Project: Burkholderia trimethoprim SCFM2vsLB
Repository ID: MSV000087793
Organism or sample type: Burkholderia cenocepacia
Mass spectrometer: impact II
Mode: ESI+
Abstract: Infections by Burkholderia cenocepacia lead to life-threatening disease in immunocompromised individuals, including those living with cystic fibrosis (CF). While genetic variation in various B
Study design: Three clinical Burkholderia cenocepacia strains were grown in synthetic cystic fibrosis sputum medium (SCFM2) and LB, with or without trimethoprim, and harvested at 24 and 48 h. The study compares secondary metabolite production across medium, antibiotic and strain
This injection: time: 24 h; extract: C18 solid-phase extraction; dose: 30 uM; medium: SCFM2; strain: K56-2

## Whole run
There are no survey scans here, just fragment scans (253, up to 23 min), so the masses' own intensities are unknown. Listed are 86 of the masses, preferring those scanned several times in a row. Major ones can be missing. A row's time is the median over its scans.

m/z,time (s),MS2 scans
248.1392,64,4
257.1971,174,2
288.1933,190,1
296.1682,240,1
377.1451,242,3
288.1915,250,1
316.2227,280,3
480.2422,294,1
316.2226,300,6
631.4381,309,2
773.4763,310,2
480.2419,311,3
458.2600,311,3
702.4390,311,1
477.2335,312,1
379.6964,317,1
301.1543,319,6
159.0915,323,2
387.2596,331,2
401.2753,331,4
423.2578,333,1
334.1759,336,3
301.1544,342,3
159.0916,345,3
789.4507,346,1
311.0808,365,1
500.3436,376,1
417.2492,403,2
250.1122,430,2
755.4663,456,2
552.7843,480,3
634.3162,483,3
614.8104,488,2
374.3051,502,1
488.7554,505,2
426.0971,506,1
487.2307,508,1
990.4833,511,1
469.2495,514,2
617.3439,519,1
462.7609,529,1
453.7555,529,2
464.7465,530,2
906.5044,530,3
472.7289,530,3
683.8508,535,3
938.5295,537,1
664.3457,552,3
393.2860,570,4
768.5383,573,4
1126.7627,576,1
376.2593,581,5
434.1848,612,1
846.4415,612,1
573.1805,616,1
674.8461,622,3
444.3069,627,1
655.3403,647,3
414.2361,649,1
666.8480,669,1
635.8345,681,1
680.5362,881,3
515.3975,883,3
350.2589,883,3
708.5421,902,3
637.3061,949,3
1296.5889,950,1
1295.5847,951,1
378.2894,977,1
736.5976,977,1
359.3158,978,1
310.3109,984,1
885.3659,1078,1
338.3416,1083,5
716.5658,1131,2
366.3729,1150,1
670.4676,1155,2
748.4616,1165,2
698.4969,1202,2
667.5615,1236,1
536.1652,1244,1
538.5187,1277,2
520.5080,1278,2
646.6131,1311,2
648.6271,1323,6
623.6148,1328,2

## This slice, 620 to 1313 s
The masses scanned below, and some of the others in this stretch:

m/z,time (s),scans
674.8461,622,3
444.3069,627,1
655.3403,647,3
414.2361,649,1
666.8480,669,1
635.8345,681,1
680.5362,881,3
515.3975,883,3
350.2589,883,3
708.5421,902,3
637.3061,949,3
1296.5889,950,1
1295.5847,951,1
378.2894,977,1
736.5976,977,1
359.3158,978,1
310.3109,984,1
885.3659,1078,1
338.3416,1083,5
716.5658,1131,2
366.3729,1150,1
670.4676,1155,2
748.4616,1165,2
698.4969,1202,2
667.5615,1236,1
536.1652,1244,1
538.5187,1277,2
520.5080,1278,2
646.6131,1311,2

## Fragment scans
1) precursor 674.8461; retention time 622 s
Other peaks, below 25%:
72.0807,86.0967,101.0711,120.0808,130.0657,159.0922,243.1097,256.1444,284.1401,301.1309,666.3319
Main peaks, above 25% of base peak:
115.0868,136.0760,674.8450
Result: Small ions: 115.0868 C5H11N2O+, 101.0711 C4H9N2O+, 86.0967 C5H12N+, 72.0807 C4H10N+. No confident formula. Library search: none.

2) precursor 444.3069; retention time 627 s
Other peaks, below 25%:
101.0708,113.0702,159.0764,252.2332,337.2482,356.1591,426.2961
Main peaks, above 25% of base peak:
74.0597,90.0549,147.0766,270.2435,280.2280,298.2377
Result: C22H42N3O6+; most likely C22H41N3O6 as [M+H]+. No structure assigned.
Annotated peaks: m/z 74.0597 C3H8NO+; m/z 90.0549 C3H8NO2+; m/z 101.0708 C4H9N2O+; m/z 113.0702 C5H9N2O+; m/z 147.0766 C5H11N2O3+; m/z 159.0764 C6H11N2O3+; m/z 252.2332 C16H30NO+ loss of C6H12N2O5; m/z 270.2435 C16H32NO2+ loss of C6H10N2O4; m/z 280.2280 C17H30NO2+ loss of C5H12N2O4; m/z 298.2377 C17H32NO3+ loss of C5H10N2O3; m/z 337.2482 C19H33N2O3+ loss of C3H9NO3; m/z 426.2961 C22H40N3O5+ loss of H2O

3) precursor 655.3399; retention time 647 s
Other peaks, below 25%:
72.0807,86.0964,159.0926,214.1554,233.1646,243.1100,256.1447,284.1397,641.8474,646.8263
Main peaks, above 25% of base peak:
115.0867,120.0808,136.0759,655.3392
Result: Small ions: 115.0867 C5H11N2O+, 86.0964 C5H12N+, 72.0807 C4H10N+. No confident formula. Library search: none.

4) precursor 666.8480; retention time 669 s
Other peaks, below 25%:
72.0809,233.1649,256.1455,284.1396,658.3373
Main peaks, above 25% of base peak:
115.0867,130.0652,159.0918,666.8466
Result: Small ions: 115.0867 C5H11N2O+, 72.0809 C4H10N+. No confident formula. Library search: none.

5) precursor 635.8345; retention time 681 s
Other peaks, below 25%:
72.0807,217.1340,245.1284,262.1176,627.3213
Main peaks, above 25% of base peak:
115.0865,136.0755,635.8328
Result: Small ions: 115.0865 C5H11N2O+, 72.0807 C4H10N+. No confident formula. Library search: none.

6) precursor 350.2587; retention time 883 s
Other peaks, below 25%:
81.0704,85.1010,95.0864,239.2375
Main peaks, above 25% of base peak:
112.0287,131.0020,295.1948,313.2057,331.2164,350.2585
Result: Small ions: 95.0864 C7H11+, 85.1010 C6H13+. No confident formula. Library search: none.

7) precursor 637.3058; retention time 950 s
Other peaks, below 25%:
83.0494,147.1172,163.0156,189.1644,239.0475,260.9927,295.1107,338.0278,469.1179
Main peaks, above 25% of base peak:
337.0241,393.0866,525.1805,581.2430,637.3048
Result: Ion formula probably C33H51O8P2+.
Annotated peaks: m/z 83.0494 C5H7O+; m/z 147.1172 C11H15+; m/z 163.0156 C5H8O4P+; m/z 393.0866 C15H23O8P2+; m/z 469.1179 C21H27O8P2+ loss of C12H24; m/z 525.1805 C25H35O8P2+ loss of C8H16; m/z 581.2430 C29H43O8P2+ loss of C4H8; m/z 637.3048 precursor
Candidates for C33H50O8P2 [M+H]+, with the chance of each: CC(C)(C)c1ccc(OP2(=O)OCC3(CO2)COP(=O)(Oc2ccc(C(C)(C)C)cc2C(C)(C)C)OC3)c(C(C)(C)C)c1: 32%; none of these: 68%

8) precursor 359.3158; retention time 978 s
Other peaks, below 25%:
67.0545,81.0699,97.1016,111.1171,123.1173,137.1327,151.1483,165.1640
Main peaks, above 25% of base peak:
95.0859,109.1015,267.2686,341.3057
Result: Likely the lipid MG 18:0 (C21H42O4, [M+H]+).
Annotated peaks: m/z 67.0545 C5H7+; m/z 81.0699 C6H9+; m/z 95.0859 C7H11+; m/z 97.1016 C7H13+; m/z 109.1015 C8H13+; m/z 111.1171 C8H15+; m/z 123.1173 C9H15+; m/z 137.1327 C10H17+; m/z 151.1483 C11H19+; m/z 267.2686 C18H35O+ loss of C3H8O3; m/z 341.3057 C21H41O3+ loss of H2O

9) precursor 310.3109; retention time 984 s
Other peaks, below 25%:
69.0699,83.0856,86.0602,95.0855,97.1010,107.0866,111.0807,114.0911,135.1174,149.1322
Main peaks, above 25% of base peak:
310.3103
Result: C20H40NO+; most likely C20H39NO as [M+H]+. No structure assigned.
Annotated peaks: m/z 69.0699 C5H9+; m/z 83.0856 C6H11+; m/z 86.0602 C4H8NO+; m/z 95.0855 C7H11+; m/z 97.1010 C7H13+; m/z 107.0866 C8H11+; m/z 111.0807 C7H11O+ loss of C13H29N; m/z 114.0911 C6H12NO+ loss of C14H28; m/z 135.1174 C10H15+; m/z 149.1322 C11H17+; m/z 310.3103 precursor

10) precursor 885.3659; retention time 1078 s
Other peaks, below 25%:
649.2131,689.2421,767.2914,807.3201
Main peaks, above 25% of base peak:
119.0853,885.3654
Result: Ion formula probably C53H59O8P2+.
Annotated peaks: m/z 119.0853 C9H11+; m/z 807.3201 C47H53O8P2+ loss of C6H6; m/z 885.3654 precursor
Candidates for C53H58O8P2 [M+H]+, with the chance of each: CC(C)(c1ccccc1)c1ccc(OP2(=O)OCC3(CO2)COP(=O)(Oc2ccc(C(C)(C)c4ccccc4)cc2C(C)(C)c2ccccc2)OC3)c(C(C)(C)c2ccccc2)c1: 50%; none of these: 50%

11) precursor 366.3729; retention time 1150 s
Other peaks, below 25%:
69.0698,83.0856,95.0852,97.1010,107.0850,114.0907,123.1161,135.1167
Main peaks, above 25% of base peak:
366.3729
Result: C24H48NO+; most likely C24H47NO as [M+H]+. No structure assigned.
Annotated peaks: m/z 69.0698 C5H9+; m/z 83.0856 C6H11+; m/z 95.0852 C7H11+; m/z 97.1010 C7H13+; m/z 107.0850 C8H11+; m/z 114.0907 C6H12NO+; m/z 123.1161 C9H15+; m/z 135.1167 C10H15+; m/z 366.3729 precursor

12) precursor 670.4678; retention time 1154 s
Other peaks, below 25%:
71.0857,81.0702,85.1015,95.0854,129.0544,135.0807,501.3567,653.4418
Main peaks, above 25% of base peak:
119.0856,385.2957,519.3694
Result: Ion formula probably C40H64NO7+.
Annotated peaks: m/z 85.1015 C6H13+; m/z 95.0854 C7H11+; m/z 119.0856 C9H11+; m/z 129.0544 C6H9O3+; m/z 135.0807 C9H11O+; m/z 385.2957 C22H41O5+; m/z 501.3567 C31H49O5+ loss of C9H15NO2; m/z 519.3694 C31H51O6+ loss of C9H13NO; m/z 653.4418 C40H61O7+ loss of NH3
Candidates for C40H60O7 [M+NH4]+, with the chance of each: CCCCCCCCCCCCCCCC(=O)OCC(O)C1OC(c2ccc(C)c(C)c2)OC2COC(c3ccc(C)c(C)c3)OC21 (in silico): 11%; CCCCCCCCCCCCCCCC(=O)OC(CO)C1OC(c2ccc(C)c(C)c2)OC2COC(c3ccc(C)c(C)c3)OC21 (in silico): 3%; none of these: 86%

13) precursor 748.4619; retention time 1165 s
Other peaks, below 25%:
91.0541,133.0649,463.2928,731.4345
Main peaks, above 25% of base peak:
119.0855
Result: Losses from the precursor: NH3 to 731.4345. Formula candidates: C41H66NO11+, score 0.39; C47H62N3O5+, score 0.09. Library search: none.

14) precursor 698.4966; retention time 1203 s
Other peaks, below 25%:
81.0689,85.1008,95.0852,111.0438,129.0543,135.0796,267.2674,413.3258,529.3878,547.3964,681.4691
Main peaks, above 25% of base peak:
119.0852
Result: Ion formula probably C42H68NO7+.
Annotated peaks: m/z 81.0689 C6H9+; m/z 85.1008 C6H13+; m/z 95.0852 C7H11+; m/z 111.0438 C6H7O2+; m/z 119.0852 C9H11+; m/z 129.0543 C6H9O3+; m/z 135.0796 C9H11O+; m/z 267.2674 C18H35O+; m/z 413.3258 C24H45O5+; m/z 529.3878 C33H53O5+ loss of C9H15NO2; m/z 547.3964 C33H55O6+ loss of C9H13NO; m/z 681.4691 C42H65O7+ loss of NH3
Candidates for C42H64O7 [M+NH4]+, with the chance of each: CCCCCCCCCCCCCCCCCC(=O)OCC(O)C1OC(c2ccc(C)c(C)c2)OC2COC(c3ccc(C)c(C)c3)OC21: 33%; none of these: 67%

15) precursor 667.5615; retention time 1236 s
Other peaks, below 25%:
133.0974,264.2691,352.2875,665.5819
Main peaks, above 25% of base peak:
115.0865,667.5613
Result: Ion formula probably C39H75N2O6+.
Annotated peaks: m/z 115.0865 C5H11N2O+; m/z 133.0974 C5H13N2O2+; m/z 264.2691 C18H34N+; m/z 667.5613 precursor

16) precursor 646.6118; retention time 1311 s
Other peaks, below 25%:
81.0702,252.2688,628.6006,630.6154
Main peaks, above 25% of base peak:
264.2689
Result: Likely the lipid Cer 42:3;O2 (C42H79NO3, [M+H]+).
Annotated peaks: m/z 252.2688 C17H34N+; m/z 264.2689 C18H34N+; m/z 628.6006 C42H78NO2+ loss of H2O

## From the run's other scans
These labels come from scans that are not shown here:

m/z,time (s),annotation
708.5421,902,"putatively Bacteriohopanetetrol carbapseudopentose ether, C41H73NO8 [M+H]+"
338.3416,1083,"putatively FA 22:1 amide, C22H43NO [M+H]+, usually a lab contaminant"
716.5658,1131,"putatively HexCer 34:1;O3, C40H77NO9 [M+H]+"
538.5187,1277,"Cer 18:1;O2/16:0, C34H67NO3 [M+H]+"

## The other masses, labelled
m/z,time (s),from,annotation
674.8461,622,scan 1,unlabelled
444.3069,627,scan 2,probably C22H41N3O6 [M+H]+
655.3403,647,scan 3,unlabelled
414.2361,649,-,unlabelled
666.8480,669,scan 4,unlabelled
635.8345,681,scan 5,unlabelled
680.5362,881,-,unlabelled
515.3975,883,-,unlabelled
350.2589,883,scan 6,unlabelled
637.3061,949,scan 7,tentatively C33H51O8P2+
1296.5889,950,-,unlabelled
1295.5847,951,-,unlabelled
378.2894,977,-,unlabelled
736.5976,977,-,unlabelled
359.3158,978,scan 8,"likely MG 18:0, C21H42O4 [M+H]+"
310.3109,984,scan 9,probably C20H39NO [M+H]+
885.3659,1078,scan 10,tentatively C53H59O8P2+
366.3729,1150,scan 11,probably C24H47NO [M+H]+
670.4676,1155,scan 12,tentatively C40H64NO7+
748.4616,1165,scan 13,unlabelled
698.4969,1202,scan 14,tentatively C42H68NO7+
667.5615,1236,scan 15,tentatively C39H75N2O6+
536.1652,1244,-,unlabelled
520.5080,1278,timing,probably [M+H-H2O]+ of the molecule that gives 538.5187 (Cer 18:1;O2/16:0)
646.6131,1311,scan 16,"likely Cer 42:3;O2, C42H79NO3 [M+H]+"

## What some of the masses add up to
- At 1277 s, 2 masses probably come from one molecule, Cer 18:1;O2/16:0 (C34H67NO3): 538.5187 [M+H]+ and 520.5080 [M+H-H2O]+.